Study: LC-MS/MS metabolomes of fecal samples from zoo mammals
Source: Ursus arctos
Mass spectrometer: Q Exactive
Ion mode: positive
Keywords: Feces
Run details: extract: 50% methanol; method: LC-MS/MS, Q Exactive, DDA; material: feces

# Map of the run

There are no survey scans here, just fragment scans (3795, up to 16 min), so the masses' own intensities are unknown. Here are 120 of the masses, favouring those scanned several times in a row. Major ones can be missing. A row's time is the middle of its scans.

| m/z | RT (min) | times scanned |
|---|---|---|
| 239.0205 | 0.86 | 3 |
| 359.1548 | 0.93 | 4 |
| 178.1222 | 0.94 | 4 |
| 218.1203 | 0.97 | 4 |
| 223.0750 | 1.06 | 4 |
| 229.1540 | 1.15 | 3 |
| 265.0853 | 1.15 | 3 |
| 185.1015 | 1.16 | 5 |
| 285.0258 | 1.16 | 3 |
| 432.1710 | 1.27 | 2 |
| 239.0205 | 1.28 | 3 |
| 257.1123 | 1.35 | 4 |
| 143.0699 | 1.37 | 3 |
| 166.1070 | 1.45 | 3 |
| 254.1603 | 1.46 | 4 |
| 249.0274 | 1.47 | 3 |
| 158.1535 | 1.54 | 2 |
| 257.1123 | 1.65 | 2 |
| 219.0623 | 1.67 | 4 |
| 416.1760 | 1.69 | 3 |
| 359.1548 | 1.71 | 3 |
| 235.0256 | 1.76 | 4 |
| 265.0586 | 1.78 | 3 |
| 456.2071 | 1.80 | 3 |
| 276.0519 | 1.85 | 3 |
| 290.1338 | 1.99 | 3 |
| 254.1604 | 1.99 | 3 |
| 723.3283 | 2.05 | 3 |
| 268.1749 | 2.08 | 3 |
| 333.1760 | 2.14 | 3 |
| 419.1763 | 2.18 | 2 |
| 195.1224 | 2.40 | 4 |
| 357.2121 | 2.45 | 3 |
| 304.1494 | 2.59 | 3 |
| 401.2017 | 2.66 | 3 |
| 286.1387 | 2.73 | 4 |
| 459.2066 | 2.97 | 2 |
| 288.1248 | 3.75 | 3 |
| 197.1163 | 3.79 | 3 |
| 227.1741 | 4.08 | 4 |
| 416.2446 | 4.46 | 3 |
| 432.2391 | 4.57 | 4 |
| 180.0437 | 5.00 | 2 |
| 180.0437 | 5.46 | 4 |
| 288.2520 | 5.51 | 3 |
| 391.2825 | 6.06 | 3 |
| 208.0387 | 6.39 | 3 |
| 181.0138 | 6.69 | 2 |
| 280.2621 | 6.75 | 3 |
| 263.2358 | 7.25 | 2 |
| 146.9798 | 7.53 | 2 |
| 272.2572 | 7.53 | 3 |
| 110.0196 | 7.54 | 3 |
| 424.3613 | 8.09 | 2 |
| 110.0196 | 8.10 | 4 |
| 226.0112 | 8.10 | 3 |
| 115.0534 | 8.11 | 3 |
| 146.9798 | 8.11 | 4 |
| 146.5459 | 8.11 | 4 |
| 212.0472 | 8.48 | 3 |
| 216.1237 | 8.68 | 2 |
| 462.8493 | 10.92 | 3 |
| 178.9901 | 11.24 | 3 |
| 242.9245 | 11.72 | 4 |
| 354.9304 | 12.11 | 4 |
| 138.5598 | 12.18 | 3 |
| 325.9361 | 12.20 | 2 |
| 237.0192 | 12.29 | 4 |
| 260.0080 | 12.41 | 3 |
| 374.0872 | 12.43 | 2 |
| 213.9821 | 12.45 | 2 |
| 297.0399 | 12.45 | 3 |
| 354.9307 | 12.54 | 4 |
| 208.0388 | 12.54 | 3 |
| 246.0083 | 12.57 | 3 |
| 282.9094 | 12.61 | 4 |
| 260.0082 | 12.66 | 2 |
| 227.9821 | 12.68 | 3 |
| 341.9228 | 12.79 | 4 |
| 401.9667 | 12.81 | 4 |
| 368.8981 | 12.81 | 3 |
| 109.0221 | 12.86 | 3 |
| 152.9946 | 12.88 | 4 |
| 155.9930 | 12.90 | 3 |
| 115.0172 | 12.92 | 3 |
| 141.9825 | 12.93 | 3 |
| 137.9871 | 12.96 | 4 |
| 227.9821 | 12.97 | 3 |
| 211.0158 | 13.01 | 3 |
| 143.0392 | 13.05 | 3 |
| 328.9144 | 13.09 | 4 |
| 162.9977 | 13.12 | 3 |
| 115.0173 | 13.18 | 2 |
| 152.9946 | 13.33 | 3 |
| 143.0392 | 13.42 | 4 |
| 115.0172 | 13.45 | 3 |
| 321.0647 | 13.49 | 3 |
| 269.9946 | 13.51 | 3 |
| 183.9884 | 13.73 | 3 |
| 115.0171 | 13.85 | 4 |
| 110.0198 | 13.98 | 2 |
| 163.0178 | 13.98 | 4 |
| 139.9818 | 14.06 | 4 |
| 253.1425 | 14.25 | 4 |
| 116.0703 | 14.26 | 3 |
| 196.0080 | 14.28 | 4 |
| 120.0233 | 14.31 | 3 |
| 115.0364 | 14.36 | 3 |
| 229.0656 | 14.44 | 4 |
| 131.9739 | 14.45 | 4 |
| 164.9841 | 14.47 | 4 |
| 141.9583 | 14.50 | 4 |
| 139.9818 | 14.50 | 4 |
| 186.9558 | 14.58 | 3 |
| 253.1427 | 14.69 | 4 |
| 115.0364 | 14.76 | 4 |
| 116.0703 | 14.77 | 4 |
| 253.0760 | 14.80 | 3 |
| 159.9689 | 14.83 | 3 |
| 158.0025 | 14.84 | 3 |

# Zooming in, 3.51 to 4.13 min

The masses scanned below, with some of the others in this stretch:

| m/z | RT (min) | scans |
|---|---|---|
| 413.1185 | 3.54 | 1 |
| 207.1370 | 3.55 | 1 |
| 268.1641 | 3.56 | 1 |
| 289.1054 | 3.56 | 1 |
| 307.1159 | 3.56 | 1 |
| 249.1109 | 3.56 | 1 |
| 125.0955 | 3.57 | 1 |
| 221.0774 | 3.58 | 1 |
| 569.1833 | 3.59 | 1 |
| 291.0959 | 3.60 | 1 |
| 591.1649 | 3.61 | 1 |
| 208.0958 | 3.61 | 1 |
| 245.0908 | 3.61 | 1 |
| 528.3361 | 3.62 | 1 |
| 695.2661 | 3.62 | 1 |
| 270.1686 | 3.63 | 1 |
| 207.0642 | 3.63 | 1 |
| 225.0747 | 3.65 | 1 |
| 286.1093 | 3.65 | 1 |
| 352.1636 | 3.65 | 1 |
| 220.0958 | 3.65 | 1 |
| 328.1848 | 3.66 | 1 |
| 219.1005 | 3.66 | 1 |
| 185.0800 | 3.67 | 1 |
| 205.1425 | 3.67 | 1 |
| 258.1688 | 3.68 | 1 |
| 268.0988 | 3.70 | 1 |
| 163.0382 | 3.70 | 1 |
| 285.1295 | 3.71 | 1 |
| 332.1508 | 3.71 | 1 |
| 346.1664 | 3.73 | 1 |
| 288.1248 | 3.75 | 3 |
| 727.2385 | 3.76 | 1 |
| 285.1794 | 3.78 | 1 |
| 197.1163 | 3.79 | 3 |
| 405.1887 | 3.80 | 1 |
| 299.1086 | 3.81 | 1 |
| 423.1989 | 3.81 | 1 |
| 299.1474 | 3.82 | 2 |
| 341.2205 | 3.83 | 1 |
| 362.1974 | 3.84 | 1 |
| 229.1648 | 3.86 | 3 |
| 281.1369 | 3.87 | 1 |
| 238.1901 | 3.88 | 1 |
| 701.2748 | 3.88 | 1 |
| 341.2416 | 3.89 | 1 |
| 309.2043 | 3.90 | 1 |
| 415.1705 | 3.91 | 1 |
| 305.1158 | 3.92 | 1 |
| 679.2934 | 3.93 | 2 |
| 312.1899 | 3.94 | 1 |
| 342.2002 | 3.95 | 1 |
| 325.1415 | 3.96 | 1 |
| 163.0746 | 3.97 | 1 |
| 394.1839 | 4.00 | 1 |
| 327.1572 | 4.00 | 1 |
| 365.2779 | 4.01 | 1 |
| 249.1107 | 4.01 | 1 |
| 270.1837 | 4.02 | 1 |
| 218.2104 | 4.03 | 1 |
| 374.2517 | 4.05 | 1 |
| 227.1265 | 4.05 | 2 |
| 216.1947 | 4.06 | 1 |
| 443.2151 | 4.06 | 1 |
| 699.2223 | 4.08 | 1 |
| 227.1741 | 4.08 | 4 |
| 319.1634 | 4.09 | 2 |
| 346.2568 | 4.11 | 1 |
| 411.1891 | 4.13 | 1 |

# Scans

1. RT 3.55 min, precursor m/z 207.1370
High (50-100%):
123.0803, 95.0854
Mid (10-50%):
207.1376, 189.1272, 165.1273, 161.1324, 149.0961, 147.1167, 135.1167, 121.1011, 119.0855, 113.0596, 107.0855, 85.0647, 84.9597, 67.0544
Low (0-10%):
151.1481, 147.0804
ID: Composition C13H19O2+; not identified further. (p = 1.00).
Ranked candidates for C13H18O2 [M+H]+: 4-Oxo-b-ionone, CC(=O)C=CC1=C(C)C(=O)CCC1(C)C: 0.08; 3,5,5-trimethyl-4-[(E)-3-oxobut-1-enyl]cyclohex-2-en-1-one, CC(=O)C=CC1C(C)=CC(=O)CC1(C)C: 0.05; not listed: 0.87

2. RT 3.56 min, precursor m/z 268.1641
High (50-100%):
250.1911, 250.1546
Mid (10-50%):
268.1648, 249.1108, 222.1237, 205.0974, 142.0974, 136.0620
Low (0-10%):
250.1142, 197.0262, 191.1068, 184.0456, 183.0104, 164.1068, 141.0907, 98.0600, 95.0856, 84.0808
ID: Losses from the precursor: H2O to 250.1546, C2H6O to 222.1237. Fragment formulas: 250.1546 C13H20N3O2+, 205.0974 C11H13N2O2+. Best ion formula, uncertain: C13H22N3O3+. (p = 0.85)

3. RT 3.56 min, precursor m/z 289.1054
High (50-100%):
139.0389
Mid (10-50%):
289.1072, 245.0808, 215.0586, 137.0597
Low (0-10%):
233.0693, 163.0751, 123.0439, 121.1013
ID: Likely formula C16H16O5 ([M+H]+, ion C16H17O5+). (p = 0.78)

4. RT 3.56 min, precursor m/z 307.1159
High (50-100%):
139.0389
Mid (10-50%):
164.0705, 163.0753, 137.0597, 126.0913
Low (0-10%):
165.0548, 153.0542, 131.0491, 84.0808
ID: Fragments: 165.0548 C9H9O3+, 163.0753 C10H11O2+, 153.0542 C8H9O3+, 139.0389 C7H7O3+, 137.0597 C8H9O2+, 131.0491 C9H7O+. Likely formula C16H18O6 ([M+H]+, ion C16H19O6+). (p = 0.96). Likely class: Linear 1,3-diarylpropanoids.
Ranked candidates for C16H18O6 [M+H]+: COc1cc(CC(O)Cc2c(O)cc(O)cc2O)ccc1O (in silico): 0.18; COc1ccc(C(CCO)c2c(O)cc(O)cc2O)cc1O: 0.05; not listed: 0.77

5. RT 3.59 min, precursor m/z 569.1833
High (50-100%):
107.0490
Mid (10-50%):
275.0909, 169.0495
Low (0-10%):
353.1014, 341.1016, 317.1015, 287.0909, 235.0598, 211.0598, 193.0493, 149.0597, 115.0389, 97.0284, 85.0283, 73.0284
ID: Composition C26H33O14+; not identified further. (p = 1.00)

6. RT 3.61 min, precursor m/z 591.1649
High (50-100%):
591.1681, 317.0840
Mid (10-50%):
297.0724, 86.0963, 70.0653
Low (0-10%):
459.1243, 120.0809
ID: Small ions: 120.0809 C8H10N+, 86.0963 C5H12N+, 70.0653 C4H8N+. Possible markers: 86.0963 (leucine or isoleucine immonium). No confident formula. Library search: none.

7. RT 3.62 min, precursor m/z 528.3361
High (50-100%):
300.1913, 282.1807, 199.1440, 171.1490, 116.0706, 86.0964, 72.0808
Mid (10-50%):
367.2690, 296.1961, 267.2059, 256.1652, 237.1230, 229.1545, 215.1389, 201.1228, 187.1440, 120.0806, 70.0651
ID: Likely formula C25H45N5O7 ([M+H]+, ion C25H46N5O7+). (p = 1.00).
Ranked candidates for C25H45N5O7 [M+H]+: CC(C)CC(NC(=O)C(NC(=O)C(NC(=O)C(N)C(C)C)C(C)C)C(C)O)C(=O)N1CCCC1C(=O)O (in silico): 0.07; CCC(C)C(NC(=O)C(NC(=O)C(NC(=O)C(N)C(C)C)C(C)C)C(C)O)C(=O)N1CCCC1C(=O)O (in silico): 0.04; not listed: 0.89

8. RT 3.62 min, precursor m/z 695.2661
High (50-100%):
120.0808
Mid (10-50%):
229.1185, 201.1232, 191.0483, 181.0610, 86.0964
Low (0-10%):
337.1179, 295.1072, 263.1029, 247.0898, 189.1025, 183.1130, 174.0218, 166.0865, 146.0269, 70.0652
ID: Small ions: 120.0808 C8H10N+, 86.0964 C5H12N+. Possible markers: 120.0808 (phenylalanine immonium), 86.0964 (leucine or isoleucine immonium). No confident formula. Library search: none.

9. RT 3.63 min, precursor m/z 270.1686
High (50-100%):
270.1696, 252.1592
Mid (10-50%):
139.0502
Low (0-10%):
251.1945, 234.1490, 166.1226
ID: Losses from the precursor: H2O to 252.1592. Likely formula C14H23NO4 ([M+H]+, ion C14H24NO4+). (p = 0.85).
Ranked candidates for C14H23NO4 [M+H]+: O=C(O)CCCCCCCC(=O)C=CC=NCCO: 0.28; CCCCCCCC(=O)C1=C(O)C(CCO)NC1=O: 0.05; not listed: 0.67

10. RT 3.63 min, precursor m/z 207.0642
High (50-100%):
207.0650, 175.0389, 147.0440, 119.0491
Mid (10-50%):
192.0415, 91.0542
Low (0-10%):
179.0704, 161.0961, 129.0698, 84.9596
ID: Composition C11H11O4+; not identified further. (p = 1.00) Likely class: Cinnamic acids and derivatives.

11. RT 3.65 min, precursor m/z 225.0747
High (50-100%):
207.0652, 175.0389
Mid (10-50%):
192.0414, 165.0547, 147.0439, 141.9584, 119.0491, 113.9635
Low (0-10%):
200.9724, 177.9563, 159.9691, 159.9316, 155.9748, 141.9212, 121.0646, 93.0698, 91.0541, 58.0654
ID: Fragment formulas: 207.0652 C11H11O4+, 175.0389 C10H7O3+, 147.0439 C9H7O2+, 119.0491 C8H7O+, 91.0541 C7H7+. [M+H]+ of C11H12O5. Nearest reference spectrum Sinapic acid, c1(OC)cc(C=CC(=O)O)cc(OC)c1O; the fit is partial, so an isomer is as likely. Belongs to Phenylpropanoids and polyketides / Cinnamic acids and derivatives.

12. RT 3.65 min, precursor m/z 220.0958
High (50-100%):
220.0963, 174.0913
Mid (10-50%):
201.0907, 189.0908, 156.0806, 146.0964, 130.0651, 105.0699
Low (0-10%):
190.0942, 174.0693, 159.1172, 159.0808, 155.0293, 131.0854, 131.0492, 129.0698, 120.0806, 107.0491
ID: Peaks explained: 174.0913 C11H12NO+, 105.0699 C8H9+. Composition C12H14NO3+; not identified further. (p = 0.98)

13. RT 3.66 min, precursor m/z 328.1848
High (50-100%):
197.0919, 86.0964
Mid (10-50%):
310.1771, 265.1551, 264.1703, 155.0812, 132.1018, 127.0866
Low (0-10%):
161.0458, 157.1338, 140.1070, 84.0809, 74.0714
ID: Likely formula C15H25N3O5 ([M+H]+, ion C15H26N3O5+). (p = 0.95). Likely class: Carboxylic acids and derivatives.
Ranked candidates for C15H25N3O5 [M+H]+: CC(C)CC(NC(=O)CC1N=C(O)C(C(C)C)N=C1O)C(=O)O (in silico): 0.13; not listed: 0.87

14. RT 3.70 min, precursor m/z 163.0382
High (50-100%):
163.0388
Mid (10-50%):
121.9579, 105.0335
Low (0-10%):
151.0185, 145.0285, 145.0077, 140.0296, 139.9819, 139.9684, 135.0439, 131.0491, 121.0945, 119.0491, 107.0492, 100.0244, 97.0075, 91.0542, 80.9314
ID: Losses from the precursor: H2O to 145.0285, CO to 135.0439, CO2 to 119.0491. Assigned product ions: 135.0439 C8H7O2+, 119.0491 C8H7O+, 107.0492 C7H7O+, 105.0335 C7H5O+. Best ion formula, uncertain: C9H7O3+.

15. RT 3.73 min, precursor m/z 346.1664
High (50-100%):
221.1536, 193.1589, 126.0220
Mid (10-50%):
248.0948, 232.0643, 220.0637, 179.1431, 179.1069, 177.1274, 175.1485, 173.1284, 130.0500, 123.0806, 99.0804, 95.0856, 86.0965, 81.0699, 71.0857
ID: Assigned ions: 221.1536 C14H21O2+, 193.1589 C13H21O+, 177.1274 C12H17O+, 126.0220 C2H8NO3S+. Composition C16H28NO5S+; not identified further. (p = 0.99)

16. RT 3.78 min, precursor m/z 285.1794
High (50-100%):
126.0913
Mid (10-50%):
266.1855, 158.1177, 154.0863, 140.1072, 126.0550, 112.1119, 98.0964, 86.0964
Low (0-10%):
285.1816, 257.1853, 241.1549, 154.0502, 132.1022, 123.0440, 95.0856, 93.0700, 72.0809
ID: Composition C14H25N2O4+; not identified further. (p = 0.99)

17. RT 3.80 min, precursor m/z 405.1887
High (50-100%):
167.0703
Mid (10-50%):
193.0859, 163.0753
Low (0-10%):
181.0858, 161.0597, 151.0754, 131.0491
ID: Composition C22H29O7+; not identified further. (p = 1.00)

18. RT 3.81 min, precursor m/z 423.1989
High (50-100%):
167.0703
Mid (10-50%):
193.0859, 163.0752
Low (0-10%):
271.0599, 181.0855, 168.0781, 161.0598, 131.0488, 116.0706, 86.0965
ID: [M+H]+ of C22H30O8; best candidate, uncertain: 5,5'-Dimethoxysecoisolariciresinol, COc1cc(CC(CO)C(CO)Cc2cc(OC)c(O)c(OC)c2)cc(OC)c1O. (p = 0.54). Likely class: Dibenzylbutane lignans.
Ranked candidates for C22H30O8 [M+H]+: 5,5'-Dimethoxysecoisolariciresinol, COc1cc(CC(CO)C(CO)Cc2cc(OC)c(O)c(OC)c2)cc(OC)c1O: 0.54; COc1cc(CC(O)C(O)CC(O)CCc2cc(OC)c(O)c(OC)c2)ccc1O: 0.04; not listed: 0.42

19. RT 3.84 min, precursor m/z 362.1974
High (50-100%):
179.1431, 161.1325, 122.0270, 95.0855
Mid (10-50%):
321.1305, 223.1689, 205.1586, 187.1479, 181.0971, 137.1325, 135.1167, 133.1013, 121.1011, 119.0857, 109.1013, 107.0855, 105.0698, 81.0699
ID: Best ion formula, uncertain: C17H32NO5S+. This scan alone may not settle the call. (p = 0.68)

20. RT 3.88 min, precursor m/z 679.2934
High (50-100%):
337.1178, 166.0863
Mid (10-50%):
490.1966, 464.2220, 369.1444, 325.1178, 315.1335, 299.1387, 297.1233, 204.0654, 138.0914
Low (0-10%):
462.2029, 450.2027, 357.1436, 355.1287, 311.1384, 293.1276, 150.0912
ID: Assigned ions: 490.1966 C27H28N3O6+, 337.1178 C19H17N2O4+, 325.1178 C18H17N2O4+, 315.1335 C17H19N2O4+, 204.0654 C11H10NO3+, 166.0863 C9H12NO2+. [M+H]+ of C35H42N4O10; best candidate, uncertain: Hv-NCC-1, COC(=O)C1C(=O)c2c([nH]c(Cc3[nH]c(C=O)c(C)c3CCO)c2C)C1c1[nH]c(CC2NC(=O)C(C(O)CO)=C2C)c(C)c1CCC(=O)O. (p = 0.56).
Ranked candidates for C35H42N4O10 [M+H]+: Hv-NCC-1, COC(=O)C1C(=O)c2c([nH]c(Cc3[nH]c(C=O)c(C)c3CCO)c2C)C1c1[nH]c(CC2NC(=O)C(C(O)CO)=C2C)c(C)c1CCC(=O)O: 0.56; not listed: 0.44

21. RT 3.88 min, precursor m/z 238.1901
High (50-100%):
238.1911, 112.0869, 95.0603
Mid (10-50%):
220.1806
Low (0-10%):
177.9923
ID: Likely formula C13H23N3O ([M+H]+, ion C13H24N3O+). (p = 0.99) Likely class: Fatty Acyls.

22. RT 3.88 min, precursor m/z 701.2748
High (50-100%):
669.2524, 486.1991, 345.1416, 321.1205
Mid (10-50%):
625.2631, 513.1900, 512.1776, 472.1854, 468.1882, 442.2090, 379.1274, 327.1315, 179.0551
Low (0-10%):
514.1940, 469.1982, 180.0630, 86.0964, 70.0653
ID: Comes out with scan 20, and together they fit one molecule, C35H42N4O10, as [M+H]+ there and [M+Na]+ here. The ion is then C35H42N4NaO10+.
Ranked candidates for C35H42N4O10 [M+Na]+: Hv-NCC-1, COC(=O)C1C(=O)c2c([nH]c(Cc3[nH]c(C=O)c(C)c3CCO)c2C)C1c1[nH]c(CC2NC(=O)C(C(O)CO)=C2C)c(C)c1CCC(=O)O: 0.40; not listed: 0.60

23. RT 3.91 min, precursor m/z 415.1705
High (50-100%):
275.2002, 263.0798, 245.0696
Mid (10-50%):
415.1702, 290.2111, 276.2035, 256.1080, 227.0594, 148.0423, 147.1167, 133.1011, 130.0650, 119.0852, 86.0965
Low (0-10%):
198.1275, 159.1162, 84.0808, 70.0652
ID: Small ions: 147.1167 C11H15+, 133.1011 C10H13+, 130.0650 C9H8N+, 119.0852 C9H11+, 86.0965 C5H12N+. Possible markers: 130.0650 (indole methylene). No confident formula. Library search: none.

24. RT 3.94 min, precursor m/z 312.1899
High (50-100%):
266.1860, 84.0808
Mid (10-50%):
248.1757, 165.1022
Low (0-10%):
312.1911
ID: Level 4: C15H25N3O4 | [M+H]+.

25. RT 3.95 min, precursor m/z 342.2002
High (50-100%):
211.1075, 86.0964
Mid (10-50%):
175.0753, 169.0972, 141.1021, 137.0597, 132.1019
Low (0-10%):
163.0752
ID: Likely formula C16H27N3O5 ([M+H]+, ion C16H28N3O5+). (p = 0.94)

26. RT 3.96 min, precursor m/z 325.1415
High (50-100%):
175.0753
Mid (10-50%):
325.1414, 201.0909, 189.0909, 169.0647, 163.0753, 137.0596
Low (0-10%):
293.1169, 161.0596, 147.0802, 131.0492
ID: Fragment formulas: 175.0753 C11H11O2+, 137.0596 C8H9O2+. Composition C20H21O4+; not identified further. (p = 0.99).
Ranked candidates for C20H22O5 [M+H-H2O]+: COc1cc(C=CCOCC=Cc2ccc(O)c(OC)c2)ccc1O: 0.10; COc1cc(C2CCc3cc(C=CCO)cc(OC)c3O2)ccc1O: 0.05; not listed: 0.85

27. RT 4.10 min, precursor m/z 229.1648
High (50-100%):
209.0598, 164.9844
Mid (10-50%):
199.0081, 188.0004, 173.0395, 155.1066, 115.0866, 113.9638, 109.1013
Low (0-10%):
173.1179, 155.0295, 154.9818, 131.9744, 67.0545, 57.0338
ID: Composition C10H21N4O2+; not identified further. This scan alone may not settle the call. Some main peaks are unassigned, so the spectrum may be mixed.

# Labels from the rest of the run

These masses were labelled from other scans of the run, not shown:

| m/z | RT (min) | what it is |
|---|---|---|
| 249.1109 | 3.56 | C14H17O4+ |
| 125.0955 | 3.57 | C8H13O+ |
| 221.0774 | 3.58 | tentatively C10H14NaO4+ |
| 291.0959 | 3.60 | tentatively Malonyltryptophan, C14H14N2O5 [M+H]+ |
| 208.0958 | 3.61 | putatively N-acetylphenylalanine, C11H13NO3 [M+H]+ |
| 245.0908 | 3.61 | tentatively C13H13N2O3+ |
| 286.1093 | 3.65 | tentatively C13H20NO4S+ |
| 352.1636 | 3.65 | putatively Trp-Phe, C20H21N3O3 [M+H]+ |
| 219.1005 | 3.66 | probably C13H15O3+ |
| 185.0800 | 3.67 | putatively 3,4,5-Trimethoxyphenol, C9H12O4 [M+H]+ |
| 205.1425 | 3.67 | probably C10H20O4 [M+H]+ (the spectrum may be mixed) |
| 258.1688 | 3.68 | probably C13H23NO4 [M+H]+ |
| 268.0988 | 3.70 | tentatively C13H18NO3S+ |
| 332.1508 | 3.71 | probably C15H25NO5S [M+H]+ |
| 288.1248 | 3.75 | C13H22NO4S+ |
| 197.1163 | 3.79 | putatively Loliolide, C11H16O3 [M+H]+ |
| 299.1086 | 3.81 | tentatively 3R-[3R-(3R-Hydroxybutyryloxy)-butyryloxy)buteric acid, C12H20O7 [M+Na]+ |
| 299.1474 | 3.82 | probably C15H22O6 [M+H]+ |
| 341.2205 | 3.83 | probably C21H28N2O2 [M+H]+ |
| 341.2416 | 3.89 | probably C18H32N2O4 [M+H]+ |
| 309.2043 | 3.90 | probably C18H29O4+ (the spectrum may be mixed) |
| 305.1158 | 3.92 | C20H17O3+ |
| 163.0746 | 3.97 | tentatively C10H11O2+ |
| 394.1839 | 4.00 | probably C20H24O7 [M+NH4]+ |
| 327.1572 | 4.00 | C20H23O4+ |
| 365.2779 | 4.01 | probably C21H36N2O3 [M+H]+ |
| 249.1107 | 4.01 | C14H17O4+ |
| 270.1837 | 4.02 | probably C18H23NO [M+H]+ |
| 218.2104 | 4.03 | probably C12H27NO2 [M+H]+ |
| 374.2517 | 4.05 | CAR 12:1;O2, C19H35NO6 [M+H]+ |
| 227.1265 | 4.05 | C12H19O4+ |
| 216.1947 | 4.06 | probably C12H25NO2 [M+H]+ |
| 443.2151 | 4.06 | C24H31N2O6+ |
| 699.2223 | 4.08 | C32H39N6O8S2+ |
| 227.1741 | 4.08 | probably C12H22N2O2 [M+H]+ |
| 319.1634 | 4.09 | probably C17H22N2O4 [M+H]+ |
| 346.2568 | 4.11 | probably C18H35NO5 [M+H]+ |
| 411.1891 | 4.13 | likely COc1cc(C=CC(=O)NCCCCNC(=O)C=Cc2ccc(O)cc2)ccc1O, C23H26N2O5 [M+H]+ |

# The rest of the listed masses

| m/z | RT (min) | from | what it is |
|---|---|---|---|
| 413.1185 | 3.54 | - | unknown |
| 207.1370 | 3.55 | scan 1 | C13H19O2+ |
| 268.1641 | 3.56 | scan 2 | tentatively C13H22N3O3+ |
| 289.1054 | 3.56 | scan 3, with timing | probably [M+H-H2O]+ of the molecule that gives 307.1159 (C16H18O6) |
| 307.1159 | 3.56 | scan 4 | probably C16H18O6 [M+H]+ |
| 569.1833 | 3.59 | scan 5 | C26H33O14+ |
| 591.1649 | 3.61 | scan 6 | unknown |
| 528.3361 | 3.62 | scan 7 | probably C25H45N5O7 [M+H]+ |
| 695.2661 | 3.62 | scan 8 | unknown |
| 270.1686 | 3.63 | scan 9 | probably C14H23NO4 [M+H]+ |
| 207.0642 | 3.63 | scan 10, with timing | probably [M+H-H2O]+ of the molecule that gives 225.0747 (tentatively Sinapic acid or an isomer) |
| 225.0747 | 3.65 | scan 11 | tentatively Sinapic acid or an isomer, C11H12O5 [M+H]+ |
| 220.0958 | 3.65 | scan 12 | C12H14NO3+ |
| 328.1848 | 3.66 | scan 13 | probably C15H25N3O5 [M+H]+ |
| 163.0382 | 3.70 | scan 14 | tentatively C9H7O3+ |
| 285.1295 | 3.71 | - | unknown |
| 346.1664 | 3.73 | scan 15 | C16H28NO5S+ |
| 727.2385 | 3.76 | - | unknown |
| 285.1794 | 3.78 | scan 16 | C14H25N2O4+ |
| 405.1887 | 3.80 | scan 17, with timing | probably [M+H-H2O]+ of the molecule that gives 423.1989 (tentatively 5,5'-Dimethoxysecoisolariciresinol) |
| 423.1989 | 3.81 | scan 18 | tentatively 5,5'-Dimethoxysecoisolariciresinol, C22H30O8 [M+H]+ |
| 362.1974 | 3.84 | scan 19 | tentatively C17H32NO5S+ |
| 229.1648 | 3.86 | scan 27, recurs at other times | probably C10H21N4O2+ (the spectrum may be mixed) (perhaps background, or a peak's tail) |
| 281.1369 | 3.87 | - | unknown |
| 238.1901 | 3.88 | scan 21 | probably C13H23N3O [M+H]+ |
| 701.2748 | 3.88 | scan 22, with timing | probably [M+Na]+ of the molecule that gives 679.2934 (tentatively Hv-NCC-1) |
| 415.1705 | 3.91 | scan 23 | unknown |
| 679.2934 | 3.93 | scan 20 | tentatively Hv-NCC-1, C35H42N4O10 [M+H]+ |
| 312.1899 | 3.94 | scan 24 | probably C15H25N3O4 [M+H]+ |
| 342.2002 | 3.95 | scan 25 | probably C16H27N3O5 [M+H]+ |
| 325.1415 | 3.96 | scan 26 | C20H21O4+ |

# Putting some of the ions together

- At 3.56 min, 2 masses probably come from one molecule, C16H18O6: 307.1159 [M+H]+ and 289.1054 [M+H-H2O]+.
- At 3.65 min, 2 masses probably come from one molecule, tentatively Sinapic acid or an isomer (C11H12O5): 225.0747 [M+H]+ and 207.0642 [M+H-H2O]+.
- At 3.81 min, 2 masses probably come from one molecule, tentatively 5,5'-Dimethoxysecoisolariciresinol (C22H30O8): 423.1989 [M+H]+ and 405.1887 [M+H-H2O]+.
- At 3.93 min, 2 masses probably come from one molecule, tentatively Hv-NCC-1 (C35H42N4O10): 679.2934 [M+H]+ and 701.2748 [M+Na]+.